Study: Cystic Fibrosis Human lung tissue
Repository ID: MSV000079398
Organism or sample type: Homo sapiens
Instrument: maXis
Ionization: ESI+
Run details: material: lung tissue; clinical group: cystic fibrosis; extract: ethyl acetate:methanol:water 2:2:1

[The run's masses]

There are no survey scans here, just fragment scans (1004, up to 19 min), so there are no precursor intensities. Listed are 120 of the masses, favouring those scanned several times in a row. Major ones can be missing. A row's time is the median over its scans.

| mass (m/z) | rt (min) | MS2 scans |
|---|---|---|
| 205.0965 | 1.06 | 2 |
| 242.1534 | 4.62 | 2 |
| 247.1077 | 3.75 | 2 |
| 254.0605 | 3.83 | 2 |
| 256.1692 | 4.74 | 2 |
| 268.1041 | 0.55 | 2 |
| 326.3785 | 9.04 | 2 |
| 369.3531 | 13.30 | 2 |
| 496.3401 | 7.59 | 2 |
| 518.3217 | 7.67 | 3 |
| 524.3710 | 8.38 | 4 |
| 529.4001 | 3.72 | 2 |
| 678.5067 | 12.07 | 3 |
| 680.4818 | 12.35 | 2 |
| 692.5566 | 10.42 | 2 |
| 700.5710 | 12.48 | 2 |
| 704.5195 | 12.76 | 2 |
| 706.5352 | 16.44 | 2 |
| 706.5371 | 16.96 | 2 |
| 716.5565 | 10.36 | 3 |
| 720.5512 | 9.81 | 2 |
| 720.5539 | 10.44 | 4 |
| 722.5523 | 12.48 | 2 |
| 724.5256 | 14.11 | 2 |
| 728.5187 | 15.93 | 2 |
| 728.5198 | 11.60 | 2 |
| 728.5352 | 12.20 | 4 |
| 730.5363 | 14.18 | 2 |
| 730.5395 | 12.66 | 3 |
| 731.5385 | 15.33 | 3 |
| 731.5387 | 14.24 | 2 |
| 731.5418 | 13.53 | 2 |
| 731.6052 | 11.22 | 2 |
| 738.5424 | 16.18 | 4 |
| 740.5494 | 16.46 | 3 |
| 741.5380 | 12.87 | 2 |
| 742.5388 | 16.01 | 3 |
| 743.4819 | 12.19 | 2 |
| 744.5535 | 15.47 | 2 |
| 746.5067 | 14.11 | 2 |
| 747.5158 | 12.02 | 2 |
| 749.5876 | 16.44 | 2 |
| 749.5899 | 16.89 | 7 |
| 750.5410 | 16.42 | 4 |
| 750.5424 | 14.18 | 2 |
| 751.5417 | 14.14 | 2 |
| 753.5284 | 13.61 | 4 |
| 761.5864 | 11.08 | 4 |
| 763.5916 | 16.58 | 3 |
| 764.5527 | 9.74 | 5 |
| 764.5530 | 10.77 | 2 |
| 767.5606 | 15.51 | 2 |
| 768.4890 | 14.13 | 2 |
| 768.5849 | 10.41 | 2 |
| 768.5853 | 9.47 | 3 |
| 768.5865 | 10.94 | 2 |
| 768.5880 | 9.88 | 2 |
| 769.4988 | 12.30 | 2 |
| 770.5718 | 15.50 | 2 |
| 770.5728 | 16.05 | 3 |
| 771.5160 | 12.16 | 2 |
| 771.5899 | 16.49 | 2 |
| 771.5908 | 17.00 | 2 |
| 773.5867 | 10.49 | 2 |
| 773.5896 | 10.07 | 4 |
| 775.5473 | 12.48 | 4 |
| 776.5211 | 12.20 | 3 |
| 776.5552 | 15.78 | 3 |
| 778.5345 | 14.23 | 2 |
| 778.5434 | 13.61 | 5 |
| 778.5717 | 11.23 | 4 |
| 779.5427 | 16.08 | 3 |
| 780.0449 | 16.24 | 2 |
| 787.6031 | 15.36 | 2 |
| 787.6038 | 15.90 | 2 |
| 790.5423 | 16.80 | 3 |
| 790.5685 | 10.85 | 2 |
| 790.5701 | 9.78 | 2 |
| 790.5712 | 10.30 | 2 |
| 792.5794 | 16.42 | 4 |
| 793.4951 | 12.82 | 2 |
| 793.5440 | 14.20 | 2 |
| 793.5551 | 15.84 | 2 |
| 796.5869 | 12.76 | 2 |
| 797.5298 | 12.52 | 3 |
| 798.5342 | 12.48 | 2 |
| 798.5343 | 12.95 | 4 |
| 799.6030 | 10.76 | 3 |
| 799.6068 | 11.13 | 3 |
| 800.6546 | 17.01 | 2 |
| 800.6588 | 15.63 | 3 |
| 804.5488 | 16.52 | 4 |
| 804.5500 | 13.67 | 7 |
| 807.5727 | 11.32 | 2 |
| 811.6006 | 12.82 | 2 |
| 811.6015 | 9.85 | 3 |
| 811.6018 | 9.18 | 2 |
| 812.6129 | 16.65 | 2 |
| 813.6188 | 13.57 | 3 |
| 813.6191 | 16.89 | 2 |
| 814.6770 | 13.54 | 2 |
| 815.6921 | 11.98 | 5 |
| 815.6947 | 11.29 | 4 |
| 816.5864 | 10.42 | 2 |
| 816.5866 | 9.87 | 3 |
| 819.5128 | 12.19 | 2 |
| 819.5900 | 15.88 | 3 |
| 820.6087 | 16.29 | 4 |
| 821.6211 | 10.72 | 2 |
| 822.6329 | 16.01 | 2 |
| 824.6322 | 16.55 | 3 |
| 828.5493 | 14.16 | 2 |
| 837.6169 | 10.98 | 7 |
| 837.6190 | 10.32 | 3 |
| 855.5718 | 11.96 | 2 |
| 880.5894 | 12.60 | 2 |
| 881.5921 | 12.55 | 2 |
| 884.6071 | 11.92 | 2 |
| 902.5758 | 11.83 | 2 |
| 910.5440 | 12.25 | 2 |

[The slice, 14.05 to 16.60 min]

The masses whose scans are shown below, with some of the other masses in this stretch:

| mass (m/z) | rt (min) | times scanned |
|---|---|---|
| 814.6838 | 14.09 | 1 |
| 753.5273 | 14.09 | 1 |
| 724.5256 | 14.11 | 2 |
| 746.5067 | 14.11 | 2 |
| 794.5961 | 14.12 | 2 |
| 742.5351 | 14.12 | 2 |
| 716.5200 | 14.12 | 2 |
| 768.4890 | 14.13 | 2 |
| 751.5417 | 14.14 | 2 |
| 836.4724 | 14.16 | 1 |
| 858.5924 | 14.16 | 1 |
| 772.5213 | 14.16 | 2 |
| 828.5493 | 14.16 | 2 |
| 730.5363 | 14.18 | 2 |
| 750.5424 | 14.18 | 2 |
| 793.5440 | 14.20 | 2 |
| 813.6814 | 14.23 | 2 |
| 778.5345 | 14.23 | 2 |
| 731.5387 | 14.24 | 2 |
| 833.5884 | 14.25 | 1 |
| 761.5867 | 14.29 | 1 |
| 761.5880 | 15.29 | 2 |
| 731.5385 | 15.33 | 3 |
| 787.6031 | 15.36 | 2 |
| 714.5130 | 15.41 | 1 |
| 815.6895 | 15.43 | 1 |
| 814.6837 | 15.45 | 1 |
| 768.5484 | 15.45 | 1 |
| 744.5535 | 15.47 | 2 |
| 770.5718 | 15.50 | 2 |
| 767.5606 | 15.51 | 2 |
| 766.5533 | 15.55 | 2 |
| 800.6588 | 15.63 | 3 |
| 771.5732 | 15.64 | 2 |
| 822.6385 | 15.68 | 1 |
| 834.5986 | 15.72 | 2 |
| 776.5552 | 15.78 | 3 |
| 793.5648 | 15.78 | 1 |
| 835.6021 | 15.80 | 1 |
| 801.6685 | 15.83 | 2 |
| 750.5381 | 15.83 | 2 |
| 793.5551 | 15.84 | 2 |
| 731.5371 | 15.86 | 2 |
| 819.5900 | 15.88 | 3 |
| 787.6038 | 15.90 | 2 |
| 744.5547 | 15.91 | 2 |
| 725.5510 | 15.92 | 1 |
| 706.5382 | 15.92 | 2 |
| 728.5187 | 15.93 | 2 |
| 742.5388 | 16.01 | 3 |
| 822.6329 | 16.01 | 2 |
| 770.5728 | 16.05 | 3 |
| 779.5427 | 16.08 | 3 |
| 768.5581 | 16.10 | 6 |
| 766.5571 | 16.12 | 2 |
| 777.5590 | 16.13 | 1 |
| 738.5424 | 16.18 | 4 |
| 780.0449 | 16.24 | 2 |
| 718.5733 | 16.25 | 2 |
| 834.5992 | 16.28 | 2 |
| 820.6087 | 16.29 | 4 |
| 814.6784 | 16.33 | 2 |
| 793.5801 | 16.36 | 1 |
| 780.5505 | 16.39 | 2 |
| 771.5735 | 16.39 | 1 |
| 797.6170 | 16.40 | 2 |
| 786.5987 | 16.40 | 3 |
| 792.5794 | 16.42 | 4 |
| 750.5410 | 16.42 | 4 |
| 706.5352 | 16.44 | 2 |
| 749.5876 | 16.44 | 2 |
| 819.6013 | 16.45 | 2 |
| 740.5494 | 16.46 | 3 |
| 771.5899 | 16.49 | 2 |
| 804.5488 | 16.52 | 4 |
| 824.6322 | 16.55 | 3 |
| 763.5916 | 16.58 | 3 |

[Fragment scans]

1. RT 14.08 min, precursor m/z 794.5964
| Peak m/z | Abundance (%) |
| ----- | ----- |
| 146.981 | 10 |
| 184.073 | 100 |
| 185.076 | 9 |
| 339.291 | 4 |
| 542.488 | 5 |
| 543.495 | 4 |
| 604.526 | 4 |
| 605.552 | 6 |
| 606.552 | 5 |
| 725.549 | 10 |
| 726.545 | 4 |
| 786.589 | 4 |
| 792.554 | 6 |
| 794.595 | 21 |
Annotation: Ion formula probably C44H86NNaO7P+. Another ion of the same compound would help confirm this.
Peaks: 542.488 = C34H65NNaO2+ | 794.595 = C44H86NNaO7P+ precursor

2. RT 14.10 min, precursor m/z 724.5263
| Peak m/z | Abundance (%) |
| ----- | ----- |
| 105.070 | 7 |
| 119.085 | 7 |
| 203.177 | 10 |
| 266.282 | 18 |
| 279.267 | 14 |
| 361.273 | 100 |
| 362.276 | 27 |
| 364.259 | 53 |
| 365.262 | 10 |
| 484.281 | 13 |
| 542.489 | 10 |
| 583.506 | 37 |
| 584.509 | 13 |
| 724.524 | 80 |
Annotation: [M+H]+ of PE O-36:5, C41H74NO7P.
Peaks: 105.070 = C8H9+ | 119.085 = C9H11+ | 266.282 = C18H36N+ | 279.267 = C19H35O+ | 361.273 = C23H37O3+ | 364.259 = C18H39NO4P+ | 484.281 = C25H43NO6P+ | 583.506 = C39H67O3+ | 724.524 = C41H75NO7P+ precursor

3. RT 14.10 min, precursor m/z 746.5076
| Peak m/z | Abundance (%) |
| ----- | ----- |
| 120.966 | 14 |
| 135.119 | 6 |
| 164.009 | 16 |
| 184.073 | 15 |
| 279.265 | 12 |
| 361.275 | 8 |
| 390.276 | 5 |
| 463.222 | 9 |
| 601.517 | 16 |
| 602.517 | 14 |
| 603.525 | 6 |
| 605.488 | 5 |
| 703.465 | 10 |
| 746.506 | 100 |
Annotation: Elutes with scan 2, and together they fit one molecule, C41H74NO7P, as [M+H]+ there and [M+Na]+ here. So this ion is probably C41H74NNaO7P+.
Peaks: 164.009 = C2H8NNaO4P+ | 279.265 = C17H36NaO+ | 463.222 = C23H37NaO6P+ | 605.488 = C39H66NaO3+ | 703.465 = C39H69NaO7P+ (C2H5N lost) | 746.506 = C41H74NNaO7P+ precursor

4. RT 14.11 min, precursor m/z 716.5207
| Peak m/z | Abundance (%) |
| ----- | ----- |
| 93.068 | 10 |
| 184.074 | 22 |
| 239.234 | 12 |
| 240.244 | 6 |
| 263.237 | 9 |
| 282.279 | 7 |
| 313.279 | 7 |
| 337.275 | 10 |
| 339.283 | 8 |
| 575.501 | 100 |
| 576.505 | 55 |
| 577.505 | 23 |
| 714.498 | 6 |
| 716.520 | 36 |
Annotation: The ion is C39H75NO8P+. Likely class: Glycerophospholipids.
Peaks: 263.237 = C18H31O+ | 282.279 = C18H36NO+ | 337.275 = C21H37O3+ | 575.501 = C37H67O4+ | 716.520 = C39H75NO8P+ precursor

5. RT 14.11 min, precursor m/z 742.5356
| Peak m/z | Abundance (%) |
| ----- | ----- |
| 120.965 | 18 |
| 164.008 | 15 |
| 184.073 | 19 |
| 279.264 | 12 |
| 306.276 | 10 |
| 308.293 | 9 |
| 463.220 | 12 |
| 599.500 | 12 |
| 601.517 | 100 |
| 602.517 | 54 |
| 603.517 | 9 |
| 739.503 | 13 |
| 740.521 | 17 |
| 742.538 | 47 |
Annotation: The ion is C41H77NO8P+. Likely class: Glycerophospholipids.
Peaks: 308.293 = C20H38NO+ | 601.517 = C39H69O4+ | 602.517 = C38H68NO4+ | 742.538 = C41H77NO8P+ precursor

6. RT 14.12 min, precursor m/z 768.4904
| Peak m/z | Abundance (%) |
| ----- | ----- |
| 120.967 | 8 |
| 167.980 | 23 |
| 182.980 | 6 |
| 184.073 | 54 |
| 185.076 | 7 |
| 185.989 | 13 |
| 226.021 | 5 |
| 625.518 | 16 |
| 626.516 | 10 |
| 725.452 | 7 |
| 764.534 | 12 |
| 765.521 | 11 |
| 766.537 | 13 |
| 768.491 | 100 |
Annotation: Elutes with scan 2, and together they fit one molecule, C41H74NO7P, as [M+H]+ there and [M+2Na-H]+ here. Going by this scan only: Tentatively the lipid PC 32:2 (C40H76NO8P, [M+K]+). Another ion of the same compound would help confirm this.
Peaks: 725.452 = C38H71KO8P+ (C2H5N lost) | 768.491 = C40H76KNO8P+ precursor

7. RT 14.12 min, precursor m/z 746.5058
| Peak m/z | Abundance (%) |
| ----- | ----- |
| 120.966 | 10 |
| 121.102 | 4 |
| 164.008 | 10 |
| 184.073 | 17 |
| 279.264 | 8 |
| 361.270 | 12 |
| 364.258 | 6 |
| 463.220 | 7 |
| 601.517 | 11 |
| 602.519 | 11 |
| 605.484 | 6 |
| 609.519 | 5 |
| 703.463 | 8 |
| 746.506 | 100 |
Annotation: Appears at about the same time as scan 2, and the two masses fit one molecule, C41H74NO7P, as [M+H]+ there and [M+Na]+ here. That would make the ion C41H74NNaO7P+.
Peaks: 121.102 = C9H13+ | 164.008 = C2H8NNaO4P+ | 279.264 = C17H36NaO+ | 361.270 = C21H38NaO3+ | 463.220 = C23H37NaO6P+ | 703.463 = C39H69NaO7P+ (C2H5N lost) | 746.506 = C41H74NNaO7P+ precursor

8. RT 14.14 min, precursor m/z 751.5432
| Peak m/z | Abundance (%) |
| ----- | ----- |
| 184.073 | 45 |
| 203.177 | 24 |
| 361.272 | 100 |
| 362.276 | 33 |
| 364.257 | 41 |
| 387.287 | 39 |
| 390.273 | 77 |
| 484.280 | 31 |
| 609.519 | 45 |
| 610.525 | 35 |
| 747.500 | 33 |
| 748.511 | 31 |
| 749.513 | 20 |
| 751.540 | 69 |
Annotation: The ion is C43H77NO7P+. Likely class: Glycerophospholipids. The selected precursor is its M+1 isotope peak.

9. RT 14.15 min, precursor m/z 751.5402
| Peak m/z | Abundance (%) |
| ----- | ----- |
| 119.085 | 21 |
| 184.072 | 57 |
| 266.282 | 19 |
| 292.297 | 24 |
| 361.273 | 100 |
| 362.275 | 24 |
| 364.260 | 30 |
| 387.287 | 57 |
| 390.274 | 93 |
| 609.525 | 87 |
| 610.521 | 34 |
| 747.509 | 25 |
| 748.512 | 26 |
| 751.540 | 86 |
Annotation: Ion formula probably C43H77NO7P+. Likely class: Glycerophospholipids. The selected precursor is its M+1 isotope peak.

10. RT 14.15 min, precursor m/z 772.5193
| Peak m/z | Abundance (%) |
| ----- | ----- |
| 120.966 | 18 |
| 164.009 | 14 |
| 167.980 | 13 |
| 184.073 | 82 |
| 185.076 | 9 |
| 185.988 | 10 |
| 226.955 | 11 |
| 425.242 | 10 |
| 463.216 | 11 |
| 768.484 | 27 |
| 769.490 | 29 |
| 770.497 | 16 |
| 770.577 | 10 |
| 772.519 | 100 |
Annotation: Ion formula probably C43H76NNaO7P+. Another ion of the same compound would help confirm this.
Peaks: 164.009 = C2H8NNaO4P+ | 772.519 = C43H76NNaO7P+ precursor

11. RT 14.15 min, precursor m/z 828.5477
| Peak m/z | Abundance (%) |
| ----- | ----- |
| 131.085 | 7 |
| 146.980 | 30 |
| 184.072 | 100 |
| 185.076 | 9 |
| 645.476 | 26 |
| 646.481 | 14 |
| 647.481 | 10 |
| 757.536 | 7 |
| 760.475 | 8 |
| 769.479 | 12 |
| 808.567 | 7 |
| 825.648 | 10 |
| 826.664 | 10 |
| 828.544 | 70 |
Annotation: Ion formula probably C46H80NNaO8P+. Likely class: Glycerophospholipids.
Peaks: 769.479 = C43H71NaO8P+ (C3H9N lost) | 828.544 = C46H80NNaO8P+ precursor

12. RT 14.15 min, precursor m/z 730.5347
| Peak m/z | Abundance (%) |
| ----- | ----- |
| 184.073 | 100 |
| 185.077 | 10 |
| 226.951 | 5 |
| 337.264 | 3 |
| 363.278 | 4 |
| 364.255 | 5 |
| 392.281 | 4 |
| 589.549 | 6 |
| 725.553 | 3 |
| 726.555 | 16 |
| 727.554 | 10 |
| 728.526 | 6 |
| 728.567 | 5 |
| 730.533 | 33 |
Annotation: Lipid: PC 32:2 (C40H76NO8P, [M+H]+).

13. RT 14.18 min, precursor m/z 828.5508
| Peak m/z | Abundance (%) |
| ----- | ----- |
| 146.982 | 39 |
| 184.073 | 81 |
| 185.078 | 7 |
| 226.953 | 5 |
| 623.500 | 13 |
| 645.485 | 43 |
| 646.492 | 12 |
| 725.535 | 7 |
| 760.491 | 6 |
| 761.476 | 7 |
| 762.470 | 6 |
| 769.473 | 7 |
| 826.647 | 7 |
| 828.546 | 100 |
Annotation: Ion formula probably C46H80NNaO8P+. Likely class: Glycerophospholipids.
Peaks: 769.473 = C43H71NaO8P+ (C3H9N lost) | 828.546 = C46H80NNaO8P+ precursor

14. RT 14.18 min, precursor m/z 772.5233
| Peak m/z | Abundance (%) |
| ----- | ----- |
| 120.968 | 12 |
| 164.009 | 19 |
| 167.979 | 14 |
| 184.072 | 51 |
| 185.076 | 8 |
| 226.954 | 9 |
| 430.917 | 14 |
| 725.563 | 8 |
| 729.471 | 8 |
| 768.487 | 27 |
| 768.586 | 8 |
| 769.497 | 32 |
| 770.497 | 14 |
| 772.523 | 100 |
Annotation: The ion is C43H76NNaO7P+. Another ion of the same compound would help confirm this.

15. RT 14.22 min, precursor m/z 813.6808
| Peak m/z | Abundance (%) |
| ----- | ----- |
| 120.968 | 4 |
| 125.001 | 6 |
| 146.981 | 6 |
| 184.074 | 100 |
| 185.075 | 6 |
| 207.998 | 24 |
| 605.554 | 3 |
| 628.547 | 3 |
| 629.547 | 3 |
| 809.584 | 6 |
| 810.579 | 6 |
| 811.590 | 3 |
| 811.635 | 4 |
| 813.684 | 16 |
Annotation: Ion C47H94N2O6P+, likely [M+H]+ of C47H93N2O6P; structure open. Likely class: Sphingolipids.

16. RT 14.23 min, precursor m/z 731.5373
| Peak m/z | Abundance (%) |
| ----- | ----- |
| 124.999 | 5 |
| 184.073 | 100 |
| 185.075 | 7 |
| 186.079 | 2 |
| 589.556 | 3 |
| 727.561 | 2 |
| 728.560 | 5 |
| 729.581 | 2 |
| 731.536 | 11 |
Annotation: Ion formula probably C40H77NO8P+. The selected precursor is its M+1 isotope peak.

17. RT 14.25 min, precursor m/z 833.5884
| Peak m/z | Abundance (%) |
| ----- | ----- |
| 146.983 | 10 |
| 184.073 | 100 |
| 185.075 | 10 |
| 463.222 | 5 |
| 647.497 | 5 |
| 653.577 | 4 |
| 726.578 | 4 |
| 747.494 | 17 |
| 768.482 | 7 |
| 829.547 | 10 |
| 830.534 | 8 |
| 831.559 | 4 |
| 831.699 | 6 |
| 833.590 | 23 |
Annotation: Likely the lipid PC 40:7 (C48H82NO8P, [M+H]+). The selected precursor is its M+1 isotope peak.

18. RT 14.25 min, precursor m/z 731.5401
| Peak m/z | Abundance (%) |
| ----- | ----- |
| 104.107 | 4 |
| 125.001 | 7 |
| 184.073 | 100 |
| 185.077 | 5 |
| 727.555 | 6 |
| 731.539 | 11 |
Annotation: Ion C40H77NO8P+, likely [M+H]+ of C40H76NO8P; structure open. Likely class: Glycerophospholipids. The selected precursor is its M+1 isotope peak.

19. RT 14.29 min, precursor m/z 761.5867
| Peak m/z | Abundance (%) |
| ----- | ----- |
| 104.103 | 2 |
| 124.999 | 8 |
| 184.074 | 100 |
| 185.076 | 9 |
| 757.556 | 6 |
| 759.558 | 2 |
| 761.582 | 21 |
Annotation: Likely the lipid PC 34:1 (C42H82NO8P, [M+H]+). The selected precursor is its M+1 isotope peak.

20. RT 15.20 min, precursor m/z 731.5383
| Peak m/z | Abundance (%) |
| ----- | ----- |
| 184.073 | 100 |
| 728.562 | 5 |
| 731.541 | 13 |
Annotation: Ion formula probably C40H77NO8P+. The selected precursor is its M+1 isotope peak.

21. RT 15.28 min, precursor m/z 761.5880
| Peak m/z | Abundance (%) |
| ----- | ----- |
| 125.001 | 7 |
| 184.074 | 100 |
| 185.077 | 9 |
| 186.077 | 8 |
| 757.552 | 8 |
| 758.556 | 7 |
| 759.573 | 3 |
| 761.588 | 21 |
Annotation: Likely the lipid PC 34:1 (C42H82NO8P, [M+H]+). The selected precursor is its M+1 isotope peak.

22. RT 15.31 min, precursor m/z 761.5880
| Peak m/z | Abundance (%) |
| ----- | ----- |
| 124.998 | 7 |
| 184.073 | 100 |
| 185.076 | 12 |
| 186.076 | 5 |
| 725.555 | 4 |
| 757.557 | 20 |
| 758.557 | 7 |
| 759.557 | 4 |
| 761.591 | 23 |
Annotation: Tentatively the lipid PC 34:1 (C42H82NO8P, [M+H]+). The selected precursor is its M+1 isotope peak.

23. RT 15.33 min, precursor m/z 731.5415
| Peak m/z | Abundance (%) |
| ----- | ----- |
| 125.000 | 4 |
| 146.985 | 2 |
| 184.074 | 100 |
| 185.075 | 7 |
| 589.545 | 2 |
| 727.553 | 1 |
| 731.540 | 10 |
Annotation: Likely the lipid PC 32:2 (C40H76NO8P, [M+H]+). The selected precursor is its M+1 isotope peak.

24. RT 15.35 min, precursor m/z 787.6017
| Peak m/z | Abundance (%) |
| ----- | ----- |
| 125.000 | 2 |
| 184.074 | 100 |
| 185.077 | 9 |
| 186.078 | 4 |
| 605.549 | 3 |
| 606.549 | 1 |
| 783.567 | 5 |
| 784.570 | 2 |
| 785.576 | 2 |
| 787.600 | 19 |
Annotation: The ion is C44H85NO8P+. Likely class: Glycerophospholipids. The selected precursor is its M+1 isotope peak.

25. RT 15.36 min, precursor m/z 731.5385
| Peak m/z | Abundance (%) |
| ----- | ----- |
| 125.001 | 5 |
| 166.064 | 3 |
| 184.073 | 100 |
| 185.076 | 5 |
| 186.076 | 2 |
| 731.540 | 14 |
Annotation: Likely the lipid PC 32:2 (C40H76NO8P, [M+H]+). The selected precursor is its M+1 isotope peak.

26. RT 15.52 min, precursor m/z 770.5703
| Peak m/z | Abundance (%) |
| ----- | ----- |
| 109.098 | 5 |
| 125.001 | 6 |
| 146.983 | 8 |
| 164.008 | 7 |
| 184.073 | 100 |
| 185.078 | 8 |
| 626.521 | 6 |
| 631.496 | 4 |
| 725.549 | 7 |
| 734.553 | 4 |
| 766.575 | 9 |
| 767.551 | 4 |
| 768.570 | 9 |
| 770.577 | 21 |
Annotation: Ion C43H81NO8P+, likely [M+H]+ of C43H80NO8P; structure open. Likely class: Glycerophospholipids.
Peaks: 725.549 = C42H78O7P+ (CH3NO lost)

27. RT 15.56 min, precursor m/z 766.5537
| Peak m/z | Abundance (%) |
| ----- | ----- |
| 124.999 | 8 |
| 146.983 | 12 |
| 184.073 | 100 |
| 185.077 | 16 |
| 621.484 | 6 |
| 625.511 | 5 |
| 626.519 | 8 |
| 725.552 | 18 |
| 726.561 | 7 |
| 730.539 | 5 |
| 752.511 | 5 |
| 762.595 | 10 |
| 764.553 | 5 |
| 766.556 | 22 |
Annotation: Ion C40H81NO10P+, likely [M+H]+ of C40H80NO10P; structure open. A better scan would help confirm this.
Peaks: 621.484 = C34H70O7P+ | 730.539 = C40H77NO8P+ (2 H2O lost)

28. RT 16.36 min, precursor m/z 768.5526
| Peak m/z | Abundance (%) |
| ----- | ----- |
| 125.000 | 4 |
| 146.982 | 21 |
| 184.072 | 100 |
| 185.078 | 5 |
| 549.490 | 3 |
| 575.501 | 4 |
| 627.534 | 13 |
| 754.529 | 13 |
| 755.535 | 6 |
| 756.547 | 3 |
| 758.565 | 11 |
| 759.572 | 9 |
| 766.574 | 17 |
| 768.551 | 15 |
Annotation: Ion formula probably C43H79NO8P+.
Peaks: 627.534 = C41H71O4+ | 768.551 = C43H79NO8P+ precursor

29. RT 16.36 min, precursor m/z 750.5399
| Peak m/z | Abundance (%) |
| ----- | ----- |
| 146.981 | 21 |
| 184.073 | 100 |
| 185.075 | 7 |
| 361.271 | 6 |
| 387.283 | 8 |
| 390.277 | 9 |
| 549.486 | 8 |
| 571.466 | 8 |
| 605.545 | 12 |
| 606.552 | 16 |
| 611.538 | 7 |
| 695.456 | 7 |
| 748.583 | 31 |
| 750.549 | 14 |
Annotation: Tentatively palmitoyl monothiophosphatidylcholine, CCCCCCCCCCCCCCCC(=O)OCC(COP(=O)([O-])OCC[N+](C)(C)C)SC(=O)CCCCCCCCCCCCCCC or a related isomer (C40H80NO7PS, [M+H]+). Likely class: Glycerophospholipids.
Candidates for C40H80NO7PS [M+H]+, with the chance of each: 11% palmitoyl monothiophosphatidylcholine, CCCCCCCCCCCCCCCC(=O)OCC(COP(=O)([O-])OCC[N+](C)(C)C)SC(=O)CCCCCCCCCCCCCCC | 89% something else

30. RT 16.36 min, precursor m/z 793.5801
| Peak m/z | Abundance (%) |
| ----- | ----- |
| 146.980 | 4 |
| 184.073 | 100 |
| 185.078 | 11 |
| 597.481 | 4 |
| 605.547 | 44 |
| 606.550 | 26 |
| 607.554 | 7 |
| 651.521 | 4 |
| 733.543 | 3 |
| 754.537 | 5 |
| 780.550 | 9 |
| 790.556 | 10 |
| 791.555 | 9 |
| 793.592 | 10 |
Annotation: Likely the lipid PC 34:1;O2 (C42H82NO10P, [M+H]+). The selected precursor is its M+1 isotope peak.

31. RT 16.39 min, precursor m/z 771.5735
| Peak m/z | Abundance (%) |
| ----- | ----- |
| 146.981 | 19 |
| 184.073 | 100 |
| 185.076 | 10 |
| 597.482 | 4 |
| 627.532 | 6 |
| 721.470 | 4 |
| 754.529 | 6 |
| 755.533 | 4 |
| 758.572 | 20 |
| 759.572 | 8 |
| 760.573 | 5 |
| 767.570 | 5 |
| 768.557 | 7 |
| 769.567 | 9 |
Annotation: Ion formula probably C43H81NO8P+. The selected precursor is its M+1 isotope peak.

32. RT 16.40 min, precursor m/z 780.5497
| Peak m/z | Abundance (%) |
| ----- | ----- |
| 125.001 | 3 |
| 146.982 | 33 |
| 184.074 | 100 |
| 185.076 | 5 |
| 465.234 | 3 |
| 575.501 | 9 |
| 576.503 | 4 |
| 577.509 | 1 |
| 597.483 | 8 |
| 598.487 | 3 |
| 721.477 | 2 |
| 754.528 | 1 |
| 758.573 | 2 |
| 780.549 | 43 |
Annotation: Ion formula probably C42H80NNaO8P+. Likely class: Glycerophospholipids.

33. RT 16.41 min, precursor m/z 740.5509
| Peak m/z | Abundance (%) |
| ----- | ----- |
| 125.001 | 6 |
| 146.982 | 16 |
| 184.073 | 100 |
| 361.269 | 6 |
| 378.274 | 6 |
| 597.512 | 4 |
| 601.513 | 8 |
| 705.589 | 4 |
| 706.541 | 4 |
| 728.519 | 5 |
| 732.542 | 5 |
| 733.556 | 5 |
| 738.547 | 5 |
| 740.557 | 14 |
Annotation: Ion formula probably C40H80NNaO7P+. Another ion of the same compound would help confirm this.

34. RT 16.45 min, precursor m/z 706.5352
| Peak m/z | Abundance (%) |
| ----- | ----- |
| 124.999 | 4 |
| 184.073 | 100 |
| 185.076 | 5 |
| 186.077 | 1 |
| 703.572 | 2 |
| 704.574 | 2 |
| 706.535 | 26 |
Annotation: phosphatidylcholine; PC 30:0; C38H76NO8P; [M+H]+.

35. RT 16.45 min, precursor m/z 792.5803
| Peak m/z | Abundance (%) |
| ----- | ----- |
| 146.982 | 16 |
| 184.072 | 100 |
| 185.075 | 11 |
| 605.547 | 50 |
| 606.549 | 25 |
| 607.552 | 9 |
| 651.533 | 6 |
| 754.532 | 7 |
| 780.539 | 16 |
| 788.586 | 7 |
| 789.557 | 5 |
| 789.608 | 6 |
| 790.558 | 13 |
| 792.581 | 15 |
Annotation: Ion C42H83NO10P+, likely [M+H]+ of C42H82NO10P; structure open. Likely class: Glycerophospholipids.
Peaks: 651.533 = C36H76O7P+ | 792.581 = C42H83NO10P+ precursor

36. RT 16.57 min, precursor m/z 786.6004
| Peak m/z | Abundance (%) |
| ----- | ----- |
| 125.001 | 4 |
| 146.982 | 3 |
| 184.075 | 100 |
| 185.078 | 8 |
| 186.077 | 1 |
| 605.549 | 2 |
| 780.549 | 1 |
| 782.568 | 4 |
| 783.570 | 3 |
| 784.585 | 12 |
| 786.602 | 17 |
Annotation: The ion is C44H85NO8P+. Likely class: Glycerophospholipids.

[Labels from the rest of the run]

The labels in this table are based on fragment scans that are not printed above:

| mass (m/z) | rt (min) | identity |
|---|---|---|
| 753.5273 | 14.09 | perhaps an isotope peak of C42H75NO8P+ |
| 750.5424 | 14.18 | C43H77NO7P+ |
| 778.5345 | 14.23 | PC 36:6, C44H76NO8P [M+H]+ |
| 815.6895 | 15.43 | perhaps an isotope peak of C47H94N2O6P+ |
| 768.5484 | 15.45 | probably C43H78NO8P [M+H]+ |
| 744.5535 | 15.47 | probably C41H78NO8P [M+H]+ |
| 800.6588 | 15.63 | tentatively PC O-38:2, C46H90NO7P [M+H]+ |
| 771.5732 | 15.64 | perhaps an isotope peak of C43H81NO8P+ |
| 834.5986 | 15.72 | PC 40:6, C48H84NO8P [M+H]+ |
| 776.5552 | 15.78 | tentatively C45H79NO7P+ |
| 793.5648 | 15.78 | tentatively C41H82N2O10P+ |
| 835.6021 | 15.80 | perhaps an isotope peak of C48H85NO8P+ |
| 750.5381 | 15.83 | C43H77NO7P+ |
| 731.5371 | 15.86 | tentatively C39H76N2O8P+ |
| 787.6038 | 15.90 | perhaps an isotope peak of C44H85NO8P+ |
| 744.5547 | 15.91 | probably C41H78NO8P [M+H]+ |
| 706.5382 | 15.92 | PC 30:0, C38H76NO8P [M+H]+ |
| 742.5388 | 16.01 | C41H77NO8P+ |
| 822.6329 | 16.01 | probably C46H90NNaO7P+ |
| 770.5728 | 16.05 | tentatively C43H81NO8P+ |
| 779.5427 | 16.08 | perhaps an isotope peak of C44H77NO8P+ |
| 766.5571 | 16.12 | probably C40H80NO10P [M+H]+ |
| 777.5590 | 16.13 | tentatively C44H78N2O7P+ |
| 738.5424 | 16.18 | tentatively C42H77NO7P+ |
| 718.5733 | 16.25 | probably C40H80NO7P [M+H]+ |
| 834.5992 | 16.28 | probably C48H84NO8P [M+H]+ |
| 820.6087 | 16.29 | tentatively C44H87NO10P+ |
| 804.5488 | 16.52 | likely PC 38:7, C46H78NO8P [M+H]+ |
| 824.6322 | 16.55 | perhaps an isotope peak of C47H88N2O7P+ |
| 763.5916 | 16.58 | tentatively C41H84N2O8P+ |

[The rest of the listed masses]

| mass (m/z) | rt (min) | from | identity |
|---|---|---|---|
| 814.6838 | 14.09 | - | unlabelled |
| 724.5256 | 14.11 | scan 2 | PE O-36:5, C41H74NO7P [M+H]+ |
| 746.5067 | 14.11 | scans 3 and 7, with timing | probably [M+Na]+ of the molecule that gives 724.5256 (PE O-36:5) |
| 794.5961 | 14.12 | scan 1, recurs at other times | tentatively C44H86NNaO7P+ (perhaps background, or a peak's tail) |
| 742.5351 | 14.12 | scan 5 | C41H77NO8P+ |
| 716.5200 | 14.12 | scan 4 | C39H75NO8P+ |
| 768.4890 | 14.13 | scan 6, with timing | tentatively PC 32:2, C40H76NO8P [M+K]+, though it may just be [M+2Na-H]+ of the molecule that gives 724.5256 (PE O-36:5) |
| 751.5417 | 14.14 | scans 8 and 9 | perhaps an isotope peak of C43H77NO7P+ |
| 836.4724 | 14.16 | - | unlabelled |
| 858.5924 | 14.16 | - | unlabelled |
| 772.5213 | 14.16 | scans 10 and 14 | tentatively C43H76NNaO7P+ |
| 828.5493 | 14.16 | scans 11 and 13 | tentatively C46H80NNaO8P+ |
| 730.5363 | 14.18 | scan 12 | PC 32:2, C40H76NO8P [M+H]+ |
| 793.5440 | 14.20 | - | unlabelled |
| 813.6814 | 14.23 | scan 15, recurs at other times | probably C47H93N2O6P [M+H]+ (perhaps background, or a peak's tail) |
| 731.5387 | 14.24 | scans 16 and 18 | perhaps an isotope peak of C40H77NO8P+ |
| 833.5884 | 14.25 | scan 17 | perhaps an isotope peak of C48H83NO8P+ |
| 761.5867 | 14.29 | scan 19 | perhaps an isotope peak of C42H83NO8P+ |
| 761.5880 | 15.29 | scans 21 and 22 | perhaps an isotope peak of C42H83NO8P+ |
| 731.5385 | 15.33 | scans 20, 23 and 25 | perhaps an isotope peak of C40H77NO8P+ |
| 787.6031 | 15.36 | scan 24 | perhaps an isotope peak of C44H85NO8P+ |
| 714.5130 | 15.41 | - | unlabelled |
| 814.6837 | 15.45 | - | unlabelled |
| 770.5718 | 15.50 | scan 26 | probably C43H80NO8P [M+H]+ |
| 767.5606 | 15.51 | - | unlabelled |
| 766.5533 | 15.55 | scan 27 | probably C40H80NO10P [M+H]+ |
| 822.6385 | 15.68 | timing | probably [M+Na]+ of the molecule that gives 800.6588 (tentatively PC O-38:2) |
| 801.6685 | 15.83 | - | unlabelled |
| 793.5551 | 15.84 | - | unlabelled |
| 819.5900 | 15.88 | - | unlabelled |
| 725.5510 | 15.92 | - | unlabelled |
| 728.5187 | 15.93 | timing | probably [M+Na]+ of the molecule that gives 706.5382 (PC 30:0) |
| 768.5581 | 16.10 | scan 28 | tentatively C43H79NO8P+ |
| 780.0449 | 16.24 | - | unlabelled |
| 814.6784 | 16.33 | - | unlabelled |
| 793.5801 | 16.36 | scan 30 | perhaps an isotope peak of C42H83NO10P+ |
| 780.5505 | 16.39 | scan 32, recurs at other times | tentatively C42H80NNaO8P+ (perhaps background, or a peak's tail) |
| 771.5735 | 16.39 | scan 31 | perhaps an isotope peak of C43H81NO8P+ |
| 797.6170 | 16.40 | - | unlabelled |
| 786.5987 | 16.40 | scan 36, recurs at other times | C44H85NO8P+ (perhaps background, or a peak's tail) |
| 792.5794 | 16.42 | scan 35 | probably C42H82NO10P [M+H]+ |
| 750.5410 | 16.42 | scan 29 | tentatively palmitoyl monothiophosphatidylcholine or an isomer, C40H80NO7PS [M+H]+ |
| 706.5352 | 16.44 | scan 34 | PC 30:0, C38H76NO8P [M+H]+ |
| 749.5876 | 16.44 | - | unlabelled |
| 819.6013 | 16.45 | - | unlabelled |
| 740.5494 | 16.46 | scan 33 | tentatively C40H80NNaO7P+ |
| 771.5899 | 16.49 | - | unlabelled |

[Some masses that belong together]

- At 14.11 min, 2 masses probably come from one molecule, PE O-36:5 (C41H74NO7P): 724.5256 [M+H]+ and 746.5067 [M+Na]+.
- At 15.63 min, 2 masses probably come from one molecule, tentatively PC O-38:2 (C46H90NO7P): 800.6588 [M+H]+ and 822.6385 [M+Na]+.
- At 15.92 min, 2 masses probably come from one molecule, PC 30:0 (C38H76NO8P): 706.5382 [M+H]+ and 728.5187 [M+Na]+.